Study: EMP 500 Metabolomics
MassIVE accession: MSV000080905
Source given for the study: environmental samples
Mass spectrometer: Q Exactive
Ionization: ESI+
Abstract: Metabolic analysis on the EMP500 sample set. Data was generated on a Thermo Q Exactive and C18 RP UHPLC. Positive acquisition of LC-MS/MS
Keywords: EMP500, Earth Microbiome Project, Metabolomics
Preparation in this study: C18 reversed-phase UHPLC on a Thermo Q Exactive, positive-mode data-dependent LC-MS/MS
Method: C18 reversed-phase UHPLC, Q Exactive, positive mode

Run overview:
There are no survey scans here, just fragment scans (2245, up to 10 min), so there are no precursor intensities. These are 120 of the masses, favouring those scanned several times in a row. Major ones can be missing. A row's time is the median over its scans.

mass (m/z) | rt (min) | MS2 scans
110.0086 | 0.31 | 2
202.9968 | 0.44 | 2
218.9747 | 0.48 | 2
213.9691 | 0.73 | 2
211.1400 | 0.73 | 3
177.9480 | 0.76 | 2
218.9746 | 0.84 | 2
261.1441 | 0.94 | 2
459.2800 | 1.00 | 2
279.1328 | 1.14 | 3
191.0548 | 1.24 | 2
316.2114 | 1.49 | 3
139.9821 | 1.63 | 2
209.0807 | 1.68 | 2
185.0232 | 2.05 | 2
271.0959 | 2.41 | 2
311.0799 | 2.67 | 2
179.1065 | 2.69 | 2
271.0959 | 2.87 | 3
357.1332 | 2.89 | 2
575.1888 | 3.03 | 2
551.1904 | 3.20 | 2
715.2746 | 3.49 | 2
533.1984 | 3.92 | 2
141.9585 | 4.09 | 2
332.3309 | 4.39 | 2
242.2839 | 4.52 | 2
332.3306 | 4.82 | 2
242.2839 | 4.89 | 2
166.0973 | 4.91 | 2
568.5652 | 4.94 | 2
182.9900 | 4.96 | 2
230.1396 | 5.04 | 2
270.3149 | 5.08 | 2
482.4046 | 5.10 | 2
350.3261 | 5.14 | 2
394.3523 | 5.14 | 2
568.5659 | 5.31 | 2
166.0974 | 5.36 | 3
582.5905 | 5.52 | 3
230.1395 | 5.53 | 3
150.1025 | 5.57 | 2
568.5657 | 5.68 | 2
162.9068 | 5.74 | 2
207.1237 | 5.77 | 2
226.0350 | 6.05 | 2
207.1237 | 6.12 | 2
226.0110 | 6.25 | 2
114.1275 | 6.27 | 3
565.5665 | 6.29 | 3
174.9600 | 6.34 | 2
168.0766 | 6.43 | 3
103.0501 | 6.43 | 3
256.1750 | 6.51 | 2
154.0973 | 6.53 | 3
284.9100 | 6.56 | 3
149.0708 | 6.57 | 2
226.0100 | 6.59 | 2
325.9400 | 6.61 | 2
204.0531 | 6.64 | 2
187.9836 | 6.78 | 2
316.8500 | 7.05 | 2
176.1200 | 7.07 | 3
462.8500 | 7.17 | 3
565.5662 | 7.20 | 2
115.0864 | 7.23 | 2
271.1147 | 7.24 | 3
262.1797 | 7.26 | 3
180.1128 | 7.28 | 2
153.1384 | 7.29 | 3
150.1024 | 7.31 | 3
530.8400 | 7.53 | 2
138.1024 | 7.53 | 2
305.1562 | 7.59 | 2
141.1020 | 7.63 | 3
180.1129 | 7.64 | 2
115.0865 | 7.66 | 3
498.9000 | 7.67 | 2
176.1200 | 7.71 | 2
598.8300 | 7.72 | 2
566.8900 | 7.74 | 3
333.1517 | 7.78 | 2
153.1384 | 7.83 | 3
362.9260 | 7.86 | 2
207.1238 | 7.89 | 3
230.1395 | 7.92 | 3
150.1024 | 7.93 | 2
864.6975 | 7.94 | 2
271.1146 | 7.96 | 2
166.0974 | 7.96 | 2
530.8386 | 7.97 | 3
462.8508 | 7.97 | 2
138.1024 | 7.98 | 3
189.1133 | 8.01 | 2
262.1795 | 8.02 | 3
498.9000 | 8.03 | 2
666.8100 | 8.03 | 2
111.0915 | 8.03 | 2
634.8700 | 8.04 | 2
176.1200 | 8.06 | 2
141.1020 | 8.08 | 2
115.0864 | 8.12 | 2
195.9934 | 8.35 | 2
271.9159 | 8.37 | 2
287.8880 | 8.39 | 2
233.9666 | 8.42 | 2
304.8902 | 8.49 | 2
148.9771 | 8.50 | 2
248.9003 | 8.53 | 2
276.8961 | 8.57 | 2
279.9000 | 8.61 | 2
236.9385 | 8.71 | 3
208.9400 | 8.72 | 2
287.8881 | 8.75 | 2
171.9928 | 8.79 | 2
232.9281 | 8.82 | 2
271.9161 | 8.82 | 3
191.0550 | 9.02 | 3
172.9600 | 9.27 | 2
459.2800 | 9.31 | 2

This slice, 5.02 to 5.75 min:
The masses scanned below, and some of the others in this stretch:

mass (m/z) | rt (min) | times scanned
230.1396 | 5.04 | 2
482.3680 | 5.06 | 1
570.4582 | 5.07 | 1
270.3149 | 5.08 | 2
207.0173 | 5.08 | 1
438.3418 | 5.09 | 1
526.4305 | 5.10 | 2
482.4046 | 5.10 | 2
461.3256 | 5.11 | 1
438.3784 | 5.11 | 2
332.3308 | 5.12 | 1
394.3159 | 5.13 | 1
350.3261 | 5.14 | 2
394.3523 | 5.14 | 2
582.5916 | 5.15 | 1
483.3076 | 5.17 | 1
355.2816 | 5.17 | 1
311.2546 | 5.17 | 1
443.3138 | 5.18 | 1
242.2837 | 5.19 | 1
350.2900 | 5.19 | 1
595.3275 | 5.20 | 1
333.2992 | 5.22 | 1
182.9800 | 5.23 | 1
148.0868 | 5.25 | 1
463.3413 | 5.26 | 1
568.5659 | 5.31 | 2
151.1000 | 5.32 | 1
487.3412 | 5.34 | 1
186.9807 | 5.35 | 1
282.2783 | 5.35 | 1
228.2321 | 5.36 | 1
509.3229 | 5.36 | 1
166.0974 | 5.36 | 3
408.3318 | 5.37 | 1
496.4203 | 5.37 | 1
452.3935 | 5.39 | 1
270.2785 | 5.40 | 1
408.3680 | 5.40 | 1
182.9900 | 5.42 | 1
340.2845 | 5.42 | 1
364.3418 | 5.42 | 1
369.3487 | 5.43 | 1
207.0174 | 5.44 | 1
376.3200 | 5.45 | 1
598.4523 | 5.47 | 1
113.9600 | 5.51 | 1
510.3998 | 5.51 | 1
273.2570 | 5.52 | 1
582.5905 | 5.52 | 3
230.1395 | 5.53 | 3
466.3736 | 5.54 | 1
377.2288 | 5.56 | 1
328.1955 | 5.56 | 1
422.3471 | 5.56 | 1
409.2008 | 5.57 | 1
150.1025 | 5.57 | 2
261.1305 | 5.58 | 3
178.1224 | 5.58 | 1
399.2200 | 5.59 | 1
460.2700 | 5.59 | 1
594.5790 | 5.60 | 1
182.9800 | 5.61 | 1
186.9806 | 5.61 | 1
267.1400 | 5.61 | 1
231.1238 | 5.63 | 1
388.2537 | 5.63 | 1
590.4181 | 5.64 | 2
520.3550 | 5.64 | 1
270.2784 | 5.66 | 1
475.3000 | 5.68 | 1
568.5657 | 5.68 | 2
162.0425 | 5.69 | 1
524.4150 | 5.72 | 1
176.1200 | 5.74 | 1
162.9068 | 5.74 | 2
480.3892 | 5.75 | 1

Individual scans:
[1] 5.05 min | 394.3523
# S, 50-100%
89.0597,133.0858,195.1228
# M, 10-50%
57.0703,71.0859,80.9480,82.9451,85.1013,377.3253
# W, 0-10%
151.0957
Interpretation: Ion C21H48NO5+, likely [M+NH4]+ of C21H44O5; structure open. (p = 0.97). Class: Organooxygen compounds.
Peak assignments:
  m/z 57.0703 C4H9+
  m/z 71.0859 C5H11+
  m/z 85.1013 C6H13+
  m/z 151.0957 C6H15O4+
  m/z 195.1228 C8H19O5+
  m/z 377.3253 C21H45O5+ loss of NH3

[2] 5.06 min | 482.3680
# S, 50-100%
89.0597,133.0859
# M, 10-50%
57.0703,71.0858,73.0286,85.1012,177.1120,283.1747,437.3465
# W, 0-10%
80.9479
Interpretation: Ion C24H52NO8+, likely [M+NH4]+ of C24H48O8; structure open. (p = 0.95). Class: Carboxylic acids and derivatives.
Candidates for C24H48O8 [M+NH4]+, with the chance of each:
  CCCCCCCCCCCOCCOCCOCCOCCOCCOCCOC=O (in silico): 0.06
  CCCCCCCCCCCC(=O)OCCOCCOCCOCCOCCOCCO: 0.04
  not listed: 0.90
Peak assignments:
  m/z 57.0703 C4H9+
  m/z 71.0858 C5H11+
  m/z 73.0286 C3H5O2+
  m/z 85.1012 C6H13+
  m/z 89.0597 C4H9O2+
  m/z 133.0859 C6H13O3+
  m/z 177.1120 C8H17O4+
  m/z 283.1747 C12H27O7+
  m/z 437.3465 C23H49O7+ loss of CH3NO

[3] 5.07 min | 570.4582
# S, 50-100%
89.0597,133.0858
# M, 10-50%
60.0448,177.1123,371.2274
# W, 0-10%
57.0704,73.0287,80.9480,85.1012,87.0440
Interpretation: Ion C29H64NO9+, likely [M+NH4]+ of C29H60O9; structure open. (p = 0.94). Class: Organooxygen compounds.
Candidates for C29H60O9 [M+NH4]+, with the chance of each:
  CCCCCCCCCCCC(C)OCCOCCOCCOCCOCCOCCOCCOCCO: 0.26
  CCCCCCCCCCCCCOCCOCCOCCOCCOCCOCCOCCOCCO: 0.14
  CCCCCCCCCCC(CC)OCCOCCOCCOCCOCCOCCOCCOCCO (in silico): 0.04
  CCCCCCC(CCCCCC)OCCOCCOCCOCCOCCOCCOCCOCCO (in silico): 0.03
  not listed: 0.53
Peak assignments:
  m/z 57.0704 C4H9+
  m/z 73.0287 C3H5O2+
  m/z 85.1012 C6H13+
  m/z 87.0440 C4H7O2+
  m/z 89.0597 C4H9O2+
  m/z 133.0858 C6H13O3+
  m/z 177.1123 C8H17O4+
  m/z 371.2274 C16H35O9+

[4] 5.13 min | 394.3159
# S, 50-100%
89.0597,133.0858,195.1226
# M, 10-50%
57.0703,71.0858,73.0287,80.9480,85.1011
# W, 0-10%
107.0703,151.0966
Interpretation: Ion C20H44NO6+, likely [M+NH4]+ of C20H40O6; structure open. (p = 0.96). Class: Carboxylic acids and derivatives.
Peak assignments:
  m/z 57.0703 C4H9+
  m/z 71.0858 C5H11+
  m/z 73.0287 C3H5O2+
  m/z 85.1011 C6H13+
  m/z 89.0597 C4H9O2+
  m/z 107.0703 C4H11O3+
  m/z 133.0858 C6H13O3+
  m/z 151.0966 C6H15O4+
  m/z 195.1226 C8H19O5+

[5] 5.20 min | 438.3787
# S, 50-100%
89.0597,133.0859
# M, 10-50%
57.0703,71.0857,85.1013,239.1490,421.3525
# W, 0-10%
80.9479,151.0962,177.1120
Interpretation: Ion C23H52NO6+, likely [M+NH4]+ of C23H48O6; structure open. (p = 0.98). Class: Organooxygen compounds.
Peak assignments:
  m/z 57.0703 C4H9+
  m/z 71.0857 C5H11+
  m/z 85.1013 C6H13+
  m/z 151.0962 C6H15O4+
  m/z 239.1490 C10H23O6+
  m/z 421.3525 C23H49O6+ loss of NH3

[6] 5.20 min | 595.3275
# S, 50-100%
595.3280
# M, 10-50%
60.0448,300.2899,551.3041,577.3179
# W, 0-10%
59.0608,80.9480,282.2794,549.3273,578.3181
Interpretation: Tentative composition C36H43N4O4+. (p = 0.63).
Candidates for C36H42N4O4 [M+H]+, with the chance of each:
  CCCC1=C(C)c2cc3nc(c(C)c4[nH]c(c5c6[nH]c(cc1n2)c(CC)c6C(O)=C5)C(CCC(=O)O)C4C)C(C)=C3C(C)O: 0.11
  CCCC1=C(C)c2cc3[nH]c(c(C)c4nc(c5c6[nH]c(cc1n2)c(CC)c6C(O)=C5)C(CCC(=O)O)C4C)c(C)c3C(C)O: 0.08
  CCc1c2c3[nH]c1cc1nc(cc4nc(cc5[nH]c(c3C=C2O)C(CCC(=O)O)C5C)C(C)=C4C(C)O)C(C)=C1CC(C)C: 0.08
  not listed: 0.73
Peak assignments:
  m/z 59.0608 C2H7N2+
  m/z 60.0448 C2H6NO+
  m/z 551.3041 C34H39N4O3+ loss of C2H4O
  m/z 577.3179 C36H41N4O3+ loss of H2O
  m/z 595.3280 precursor

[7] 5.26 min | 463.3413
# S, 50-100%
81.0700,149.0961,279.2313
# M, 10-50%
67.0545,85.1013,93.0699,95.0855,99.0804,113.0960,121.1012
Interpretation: Tentative composition C28H47O5+. (p = 0.84).
Peak assignments:
  m/z 67.0545 C5H7+
  m/z 81.0700 C6H9+
  m/z 85.1013 C6H13+
  m/z 93.0699 C7H9+
  m/z 95.0855 C7H11+
  m/z 99.0804 C6H11O+
  m/z 113.0960 C7H13O+
  m/z 121.1012 C9H13+
  m/z 149.0961 C10H13O+
  m/z 279.2313 C18H31O2+

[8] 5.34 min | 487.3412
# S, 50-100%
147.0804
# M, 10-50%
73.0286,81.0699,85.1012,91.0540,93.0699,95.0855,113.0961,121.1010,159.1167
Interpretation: Composition C30H47O5+; not identified further. (p = 0.98).
Peak assignments:
  m/z 73.0286 C3H5O2+
  m/z 81.0699 C6H9+
  m/z 85.1012 C6H13+
  m/z 91.0540 C7H7+
  m/z 93.0699 C7H9+
  m/z 95.0855 C7H11+
  m/z 113.0961 C7H13O+
  m/z 121.1010 C9H13+
  m/z 147.0804 C10H11O+
  m/z 159.1167 C12H15+

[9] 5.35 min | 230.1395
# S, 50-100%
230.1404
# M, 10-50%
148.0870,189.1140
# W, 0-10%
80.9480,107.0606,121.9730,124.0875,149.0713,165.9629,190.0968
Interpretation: Composition C12H16N5+; not identified further. (p = 0.94).
Peak assignments:
  m/z 107.0606 C6H7N2+
  m/z 124.0875 C6H10N3+
  m/z 148.0870 C8H10N3+ loss of C4H6N2
  m/z 189.1140 C10H13N4+ loss of C2H3N
  m/z 230.1404 precursor

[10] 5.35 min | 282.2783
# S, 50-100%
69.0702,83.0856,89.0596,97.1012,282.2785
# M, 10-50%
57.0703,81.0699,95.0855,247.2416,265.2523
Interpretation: Composition C18H36NO+; not identified further. (p = 1.00). Class: Fatty Acyls.
Peak assignments:
  m/z 57.0703 C4H9+
  m/z 69.0702 C5H9+
  m/z 81.0699 C6H9+
  m/z 83.0856 C6H11+
  m/z 95.0855 C7H11+
  m/z 97.1012 C7H13+
  m/z 247.2416 C18H31+ loss of H2O + NH3
  m/z 265.2523 C18H33O+ loss of NH3
  m/z 282.2785 precursor

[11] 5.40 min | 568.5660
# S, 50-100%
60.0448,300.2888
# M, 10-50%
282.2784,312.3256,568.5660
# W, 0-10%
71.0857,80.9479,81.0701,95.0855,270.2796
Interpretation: Composition C36H74NO3+; not identified further. (p = 0.95).
Candidates for C36H75NO4 [M+H-H2O]+, with the chance of each:
  CCCCCCCCCCCCCCCCCC(O)NC(CO)C(O)C(O)CCCCCCCCCCCCCC (in silico): 0.17
  not listed: 0.83
Peak assignments:
  m/z 60.0448 C2H6NO+
  m/z 282.2784 C18H36NO+
  m/z 300.2888 C18H38NO2+
  m/z 312.3256 C20H42NO+
  m/z 568.5660 precursor

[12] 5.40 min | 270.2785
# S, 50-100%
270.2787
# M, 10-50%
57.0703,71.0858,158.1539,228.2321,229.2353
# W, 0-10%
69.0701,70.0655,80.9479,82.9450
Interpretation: Ion C17H36NO+, likely [M+H]+ of C17H35NO; structure open. (p = 0.97).
Peak assignments:
  m/z 57.0703 C4H9+
  m/z 69.0701 C5H9+
  m/z 70.0655 C4H8N+
  m/z 71.0858 C5H11+
  m/z 158.1539 C9H20NO+
  m/z 228.2321 C14H30NO+ loss of C3H6
  m/z 270.2787 precursor

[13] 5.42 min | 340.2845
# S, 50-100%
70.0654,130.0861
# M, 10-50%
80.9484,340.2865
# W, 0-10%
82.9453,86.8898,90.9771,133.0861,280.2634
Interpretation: Composition C20H38NO3+; not identified further. (p = 1.00).
Peak assignments:
  m/z 70.0654 C4H8N+
  m/z 130.0861 C6H12NO2+
  m/z 280.2634 C18H34NO+ loss of C2H4O2
  m/z 340.2865 precursor

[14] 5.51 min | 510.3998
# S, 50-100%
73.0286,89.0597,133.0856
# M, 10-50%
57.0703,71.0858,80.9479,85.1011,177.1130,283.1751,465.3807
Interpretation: Ion C26H56NO8+, likely [M+NH4]+ of C26H52O8; structure open. (p = 0.97). Class: Carboxylic acids and derivatives.
Candidates for C26H52O8 [M+NH4]+, with the chance of each:
  CCCCCCCCCCCCCOCCOCCOCCOCCOCCOCCOC=O (in silico): 0.05
  CCCCCCCCCCCCCC(=O)OCCOCCOCCOCCOCCOCCO: 0.05
  not listed: 0.90
Peak assignments:
  m/z 57.0703 C4H9+
  m/z 71.0858 C5H11+
  m/z 73.0286 C3H5O2+
  m/z 85.1011 C6H13+
  m/z 89.0597 C4H9O2+
  m/z 133.0856 C6H13O3+
  m/z 177.1130 C8H17O4+
  m/z 283.1751 C12H27O7+
  m/z 465.3807 C25H53O7+ loss of CH3NO

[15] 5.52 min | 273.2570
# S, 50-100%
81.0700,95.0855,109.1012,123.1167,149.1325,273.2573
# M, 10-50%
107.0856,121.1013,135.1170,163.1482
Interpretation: Composition C20H33+; not identified further. (p = 1.00).
Peak assignments:
  m/z 81.0700 C6H9+
  m/z 95.0855 C7H11+
  m/z 107.0856 C8H11+
  m/z 109.1012 C8H13+
  m/z 121.1013 C9H13+
  m/z 123.1167 C9H15+
  m/z 135.1170 C10H15+
  m/z 149.1325 C11H17+
  m/z 163.1482 C12H19+
  m/z 273.2573 precursor

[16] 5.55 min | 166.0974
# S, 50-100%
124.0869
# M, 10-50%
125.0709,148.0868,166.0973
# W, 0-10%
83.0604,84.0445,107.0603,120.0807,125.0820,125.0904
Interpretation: Ion C8H12N3O+, likely [M+H]+ of C8H11N3O; structure open. (p = 0.88).
Candidates for C8H11N3O [M+H]+, with the chance of each:
  N-(2,5-dimethylpyrimidin-4-yl)acetamide, CC(=O)Nc1nc(C)ncc1C (in silico): 0.09
  CC(=O)Nc1cnc(C)nc1C (in silico): 0.04
  CC(=O)Nc1nc(C)cnc1C (in silico): 0.04
  not listed: 0.83
Peak assignments:
  m/z 83.0604 C4H7N2+ loss of C4H5NO
  m/z 84.0445 C4H6NO+ loss of C4H6N2
  m/z 107.0603 C6H7N2+ loss of C2H5NO
  m/z 124.0869 C6H10N3+ loss of C2H2O
  m/z 125.0709 C6H9N2O+ loss of C2H3N
  m/z 148.0868 C8H10N3+ loss of H2O
  m/z 166.0973 precursor

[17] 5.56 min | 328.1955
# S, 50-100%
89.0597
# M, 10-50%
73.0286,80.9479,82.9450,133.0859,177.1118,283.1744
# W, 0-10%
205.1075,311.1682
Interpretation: Likely O=COCCOCCOCCOCCOCCOCCO (C13H26O8, [M+NH4]+). (p = 0.75). Class: Carboxylic acids and derivatives.
Candidates for C13H26O8 [M+NH4]+, with the chance of each:
  O=COCCOCCOCCOCCOCCOCCO: 0.75
  not listed: 0.25
Peak assignments:
  m/z 73.0286 C3H5O2+
  m/z 89.0597 C4H9O2+
  m/z 133.0859 C6H13O3+
  m/z 177.1118 C8H17O4+
  m/z 283.1744 C12H27O7+ loss of CH3NO

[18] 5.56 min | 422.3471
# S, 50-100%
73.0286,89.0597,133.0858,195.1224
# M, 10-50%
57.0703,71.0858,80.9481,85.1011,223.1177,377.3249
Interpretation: Ion C22H48NO6+, likely [M+NH4]+ of C22H44O6; structure open. (p = 0.93). Class: Carboxylic acids and derivatives.
Candidates for C22H44O6 [M+NH4]+, with the chance of each:
  CCCCCCCCCCCCCOCCOCCOCCOCCOC=O (in silico): 0.20
  not listed: 0.80
Peak assignments:
  m/z 57.0703 C4H9+
  m/z 71.0858 C5H11+
  m/z 73.0286 C3H5O2+
  m/z 85.1011 C6H13+
  m/z 195.1224 C8H19O5+
  m/z 223.1177 C9H19O6+
  m/z 377.3249 C21H45O5+ loss of CH3NO

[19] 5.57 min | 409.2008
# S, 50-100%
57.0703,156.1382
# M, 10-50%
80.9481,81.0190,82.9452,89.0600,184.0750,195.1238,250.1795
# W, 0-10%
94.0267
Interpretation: [M+H]+ of C18H36N2O2S3; best candidate, uncertain: S-(dibutylcarbamoyldisulfanyl) N,N-dibutylcarbamothioate, CCCCN(CCCC)C(=O)SSSC(=O)N(CCCC)CCCC. A better scan would help confirm this. (p = 0.60).
Candidates for C18H36N2O2S3 [M+H]+, with the chance of each:
  S-(dibutylcarbamoyldisulfanyl) N,N-dibutylcarbamothioate, CCCCN(CCCC)C(=O)SSSC(=O)N(CCCC)CCCC: 0.60
  not listed: 0.40
Peak assignments:
  m/z 57.0703 C4H9+
  m/z 156.1382 C9H18NO+

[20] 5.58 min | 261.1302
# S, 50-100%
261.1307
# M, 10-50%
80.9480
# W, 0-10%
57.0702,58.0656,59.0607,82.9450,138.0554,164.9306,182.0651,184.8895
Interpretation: Composition C10H22NaO6+; not identified further. This ion alone may not settle the call.

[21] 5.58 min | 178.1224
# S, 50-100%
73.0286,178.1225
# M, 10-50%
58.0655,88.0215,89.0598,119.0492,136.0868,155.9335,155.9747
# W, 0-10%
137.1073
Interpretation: Composition C11H16NO+; not identified further. A better scan would help confirm this.

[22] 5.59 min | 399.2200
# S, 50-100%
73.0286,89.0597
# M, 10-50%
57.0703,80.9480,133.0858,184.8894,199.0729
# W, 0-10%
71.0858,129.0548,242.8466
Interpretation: Ion C17H35O10+, likely [M+H]+ of C17H34O10; structure open. A better scan would help confirm this. (p = 0.72).
Candidates for C17H34O10 [M+H]+, with the chance of each:
  O=COCCOCCOCCOCCOCCOCCOCCOCCO (in silico): 0.12
  O=C(O)CCOCCOCCOCCOCCOCCOCCOCCO: 0.11
  not listed: 0.77
Peak assignments:
  m/z 57.0703 C4H9+
  m/z 71.0858 C5H11+
  m/z 73.0286 C3H5O2+
  m/z 89.0597 C4H9O2+
  m/z 129.0548 C6H9O3+
  m/z 133.0858 C6H13O3+

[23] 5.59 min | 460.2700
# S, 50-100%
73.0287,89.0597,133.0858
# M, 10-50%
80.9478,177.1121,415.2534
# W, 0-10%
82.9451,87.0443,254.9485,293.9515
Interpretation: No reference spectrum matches. Formula candidates: C26H38NO6+ 0.24. Fragments with one fitting formula: 89.0597 C4H9O2+, 73.0287 C3H5O2+. Possible markers: 89.0597 (polyethylene glycol unit).

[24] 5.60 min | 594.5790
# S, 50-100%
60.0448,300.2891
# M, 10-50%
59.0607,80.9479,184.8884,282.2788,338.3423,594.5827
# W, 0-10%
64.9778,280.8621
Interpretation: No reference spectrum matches. Formula candidates: C38H76NO3+ 0.64. If right, neutral C38H75NO3, [M+H]+. If C38H76NO3+: fragments: 338.3423 C22H44NO+, 300.2891 C18H38NO2+, 282.2788 C18H36NO+, 60.0448 C2H6NO+.

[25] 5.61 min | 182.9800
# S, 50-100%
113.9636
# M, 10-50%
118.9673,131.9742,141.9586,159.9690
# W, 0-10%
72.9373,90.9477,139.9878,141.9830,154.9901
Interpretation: Likely inorganic or metal-containing ion. (p = 0.80)

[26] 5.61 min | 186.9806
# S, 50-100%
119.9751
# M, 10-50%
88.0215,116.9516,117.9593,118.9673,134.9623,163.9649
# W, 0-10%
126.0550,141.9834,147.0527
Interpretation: Likely inorganic or metal-containing ion. (p = 0.80)

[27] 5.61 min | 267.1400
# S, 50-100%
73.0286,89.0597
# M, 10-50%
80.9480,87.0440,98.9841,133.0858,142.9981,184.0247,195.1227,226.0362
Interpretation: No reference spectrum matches. Formula: undetermined. Fragments with one fitting formula: 89.0597 C4H9O2+, 87.0440 C4H7O2+, 73.0286 C3H5O2+. Possible markers: 89.0597 (polyethylene glycol unit).

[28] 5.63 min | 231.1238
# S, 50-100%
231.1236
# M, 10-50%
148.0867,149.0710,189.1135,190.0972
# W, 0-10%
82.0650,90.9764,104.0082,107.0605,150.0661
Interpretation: Composition C12H15N4O+; not identified further. (p = 1.00).
Peak assignments:
  m/z 82.0650 C5H8N+
  m/z 107.0605 C6H7N2+
  m/z 148.0867 C8H10N3+ loss of C4H5NO
  m/z 149.0710 C8H9N2O+ loss of C4H6N2
  m/z 150.0661 C7H8N3O+ loss of C5H7N
  m/z 189.1135 C10H13N4+ loss of C2H2O
  m/z 190.0972 C10H12N3O+ loss of C2H3N
  m/z 231.1236 precursor

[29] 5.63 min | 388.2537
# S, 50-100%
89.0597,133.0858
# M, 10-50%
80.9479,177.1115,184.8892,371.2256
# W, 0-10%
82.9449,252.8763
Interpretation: Likely Octaethylene glycol, OCCOCCOCCOCCOCCOCCOCCOCCO (C16H34O9, [M+NH4]+). (p = 0.77). Class: Organooxygen compounds.
Candidates for C16H34O9 [M+NH4]+, with the chance of each:
  Octaethylene glycol, OCCOCCOCCOCCOCCOCCOCCOCCO: 0.77
  not listed: 0.23
Peak assignments:
  m/z 89.0597 C4H9O2+
  m/z 133.0858 C6H13O3+
  m/z 177.1115 C8H17O4+
  m/z 371.2256 C16H35O9+ loss of NH3

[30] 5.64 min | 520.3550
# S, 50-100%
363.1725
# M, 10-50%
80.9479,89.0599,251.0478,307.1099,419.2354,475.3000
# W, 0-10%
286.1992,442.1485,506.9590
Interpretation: Likely bis(2,4-ditert-butylphenyl) ethyl phosphate, CCOP(=O)(Oc1ccc(C(C)(C)C)cc1C(C)(C)C)Oc1ccc(C(C)(C)C)cc1C(C)(C)C (C30H47O4P, [M+NH4]+). (p = 0.71).
Candidates for C30H47O4P [M+NH4]+, with the chance of each:
  bis(2,4-ditert-butylphenyl) ethyl phosphate, CCOP(=O)(Oc1ccc(C(C)(C)C)cc1C(C)(C)C)Oc1ccc(C(C)(C)C)cc1C(C)(C)C: 0.71
  not listed: 0.29
Peak assignments:
  m/z 307.1099 C16H20O4P+
  m/z 363.1725 C20H28O4P+
  m/z 419.2354 C24H36O4P+

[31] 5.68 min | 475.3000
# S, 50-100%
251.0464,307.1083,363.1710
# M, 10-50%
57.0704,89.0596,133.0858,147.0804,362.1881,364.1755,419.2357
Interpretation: Ion C28H44O4P+, likely [M+H]+ of C28H43O4P; structure open. (p = 0.84). Class: Organic phosphoric acids and derivatives.
Peak assignments:
  m/z 57.0704 C4H9+
  m/z 147.0804 C10H11O+
  m/z 251.0464 C12H12O4P+
  m/z 307.1083 C16H20O4P+
  m/z 363.1710 C20H28O4P+
  m/z 419.2357 C24H36O4P+ loss of C4H8

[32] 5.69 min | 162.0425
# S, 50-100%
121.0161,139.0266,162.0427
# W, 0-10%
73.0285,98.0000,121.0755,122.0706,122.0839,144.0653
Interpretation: Reads as calcium adduct ion (CaC2H10N4O2+). (p = 0.67)

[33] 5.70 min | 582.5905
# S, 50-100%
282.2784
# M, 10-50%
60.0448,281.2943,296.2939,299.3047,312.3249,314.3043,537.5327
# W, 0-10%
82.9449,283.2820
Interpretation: Tentative composition C36H76N3O2+. This ion alone may not settle the call. (p = 0.54).
Peak assignments:
  m/z 60.0448 C2H6NO+
  m/z 281.2943 C18H37N2+
  m/z 282.2784 C18H36NO+
  m/z 296.2939 C19H38NO+
  m/z 299.3047 C18H39N2O+
  m/z 312.3249 C20H42NO+
  m/z 314.3043 C19H40NO2+
  m/z 537.5327 C34H69N2O2+ loss of C2H7N

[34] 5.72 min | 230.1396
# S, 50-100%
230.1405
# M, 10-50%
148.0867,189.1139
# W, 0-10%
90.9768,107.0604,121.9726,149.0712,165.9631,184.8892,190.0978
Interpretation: Composition C12H16N5+; not identified further. (p = 0.94).
Peak assignments:
  m/z 107.0604 C6H7N2+
  m/z 148.0867 C8H10N3+ loss of C4H6N2
  m/z 189.1139 C10H13N4+ loss of C2H3N
  m/z 230.1405 precursor

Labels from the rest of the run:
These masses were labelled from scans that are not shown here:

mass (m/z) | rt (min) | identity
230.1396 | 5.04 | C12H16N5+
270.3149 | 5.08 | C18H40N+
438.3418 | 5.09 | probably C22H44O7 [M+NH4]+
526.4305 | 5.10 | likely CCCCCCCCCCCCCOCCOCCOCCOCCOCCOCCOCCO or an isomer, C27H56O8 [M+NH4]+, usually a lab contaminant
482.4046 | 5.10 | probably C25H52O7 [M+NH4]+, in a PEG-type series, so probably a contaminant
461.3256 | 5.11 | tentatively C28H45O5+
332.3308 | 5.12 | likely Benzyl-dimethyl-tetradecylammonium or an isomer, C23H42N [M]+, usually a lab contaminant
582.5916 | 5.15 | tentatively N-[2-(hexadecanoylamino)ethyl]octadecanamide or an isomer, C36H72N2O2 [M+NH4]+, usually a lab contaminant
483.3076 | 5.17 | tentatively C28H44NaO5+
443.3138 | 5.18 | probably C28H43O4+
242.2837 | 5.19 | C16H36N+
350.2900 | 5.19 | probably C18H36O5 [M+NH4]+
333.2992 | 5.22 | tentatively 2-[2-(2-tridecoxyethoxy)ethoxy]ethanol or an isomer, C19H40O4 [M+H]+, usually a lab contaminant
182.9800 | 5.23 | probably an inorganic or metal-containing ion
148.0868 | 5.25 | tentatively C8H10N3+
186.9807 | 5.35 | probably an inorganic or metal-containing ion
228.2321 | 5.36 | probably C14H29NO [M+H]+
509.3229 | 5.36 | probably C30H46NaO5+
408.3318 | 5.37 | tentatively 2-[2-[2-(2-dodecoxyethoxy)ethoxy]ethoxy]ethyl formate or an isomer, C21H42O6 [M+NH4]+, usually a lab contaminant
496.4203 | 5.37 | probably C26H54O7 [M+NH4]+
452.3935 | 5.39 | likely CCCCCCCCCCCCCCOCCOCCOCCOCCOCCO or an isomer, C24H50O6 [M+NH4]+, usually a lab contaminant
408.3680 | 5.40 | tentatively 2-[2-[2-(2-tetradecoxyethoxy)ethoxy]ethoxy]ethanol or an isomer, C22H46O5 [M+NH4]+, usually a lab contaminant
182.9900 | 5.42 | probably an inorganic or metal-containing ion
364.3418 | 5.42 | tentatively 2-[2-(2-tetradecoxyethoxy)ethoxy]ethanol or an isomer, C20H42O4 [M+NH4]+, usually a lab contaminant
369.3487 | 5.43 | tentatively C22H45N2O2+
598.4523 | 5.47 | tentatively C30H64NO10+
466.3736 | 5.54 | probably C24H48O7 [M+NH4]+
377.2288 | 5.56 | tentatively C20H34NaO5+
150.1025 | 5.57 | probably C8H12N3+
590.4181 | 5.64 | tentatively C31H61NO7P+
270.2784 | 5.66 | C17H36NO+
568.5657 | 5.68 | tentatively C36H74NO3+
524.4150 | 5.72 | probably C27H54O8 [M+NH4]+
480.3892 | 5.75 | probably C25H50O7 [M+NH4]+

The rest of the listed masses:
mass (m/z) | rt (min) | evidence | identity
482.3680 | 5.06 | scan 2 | probably C24H48O8 [M+NH4]+
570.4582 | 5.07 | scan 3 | probably C29H60O9 [M+NH4]+, in a PEG-type series, so probably a contaminant
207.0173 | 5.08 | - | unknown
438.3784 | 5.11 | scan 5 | probably C23H48O6 [M+NH4]+, in a PEG-type series, so probably a contaminant
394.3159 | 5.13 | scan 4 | probably C20H40O6 [M+NH4]+
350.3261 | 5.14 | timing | probably [M+NH4]+ of the molecule that gives 333.2992 (tentatively 2-[2-(2-tridecoxyethoxy)ethoxy]ethanol or an isomer), usually a lab contaminant
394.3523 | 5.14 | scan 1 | probably C21H44O5 [M+NH4]+, in a PEG-type series, so probably a contaminant
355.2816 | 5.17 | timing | probably [M+Na]+ of the molecule that gives 333.2992 (tentatively 2-[2-(2-tridecoxyethoxy)ethoxy]ethanol or an isomer), usually a lab contaminant
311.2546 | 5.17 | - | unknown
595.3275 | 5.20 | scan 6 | tentatively C36H43N4O4+
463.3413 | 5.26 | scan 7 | tentatively C28H47O5+
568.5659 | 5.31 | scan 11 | C36H74NO3+
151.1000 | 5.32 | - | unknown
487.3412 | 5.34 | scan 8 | C30H47O5+
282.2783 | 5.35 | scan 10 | C18H36NO+
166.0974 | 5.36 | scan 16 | probably C8H11N3O [M+H]+
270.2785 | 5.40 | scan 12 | probably C17H35NO [M+H]+
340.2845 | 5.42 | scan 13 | C20H38NO3+
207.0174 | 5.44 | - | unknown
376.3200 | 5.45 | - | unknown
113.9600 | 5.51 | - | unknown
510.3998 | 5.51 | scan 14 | probably C26H52O8 [M+NH4]+
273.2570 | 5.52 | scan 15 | C20H33+
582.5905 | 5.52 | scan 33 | tentatively C36H76N3O2+
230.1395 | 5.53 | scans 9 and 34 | C12H16N5+
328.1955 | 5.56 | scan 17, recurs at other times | likely O=COCCOCCOCCOCCOCCOCCO, C13H26O8 [M+NH4]+, usually a lab contaminant (perhaps background, or a peak's tail)
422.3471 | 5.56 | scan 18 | probably C22H44O6 [M+NH4]+
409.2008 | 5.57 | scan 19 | tentatively S-(dibutylcarbamoyldisulfanyl) N,N-dibutylcarbamothioate, C18H36N2O2S3 [M+H]+, usually a lab contaminant
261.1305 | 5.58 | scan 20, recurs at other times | probably C10H22NaO6+ (perhaps background, or a peak's tail)
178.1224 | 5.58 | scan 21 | probably C11H16NO+
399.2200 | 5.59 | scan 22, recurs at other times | probably C17H34O10 [M+H]+ (perhaps background, or a peak's tail)
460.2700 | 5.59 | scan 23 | unknown
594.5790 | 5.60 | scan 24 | unknown
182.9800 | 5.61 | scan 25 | probably an inorganic or metal-containing ion
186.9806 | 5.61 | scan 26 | probably an inorganic or metal-containing ion
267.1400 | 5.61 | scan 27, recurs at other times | unknown (perhaps background, or a peak's tail)
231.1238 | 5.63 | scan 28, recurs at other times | C12H15N4O+ (perhaps background, or a peak's tail)
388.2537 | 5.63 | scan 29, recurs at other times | likely Octaethylene glycol, C16H34O9 [M+NH4]+, usually a lab contaminant (perhaps background, or a peak's tail)
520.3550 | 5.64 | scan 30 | likely bis(2,4-ditert-butylphenyl) ethyl phosphate, C30H47O4P [M+NH4]+, usually a lab contaminant
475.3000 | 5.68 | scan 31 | probably C28H43O4P [M+H]+
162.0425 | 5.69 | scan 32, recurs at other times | probably a calcium adduct ion (perhaps background, or a peak's tail)
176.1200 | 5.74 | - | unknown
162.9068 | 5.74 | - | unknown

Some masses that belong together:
- At 5.22 min, 3 masses probably come from one molecule, tentatively 2-[2-(2-tridecoxyethoxy)ethoxy]ethanol or an isomer (C19H40O4), usually a lab contaminant: 333.2992 [M+H]+, 355.2816 [M+Na]+ and 350.3261 [M+NH4]+.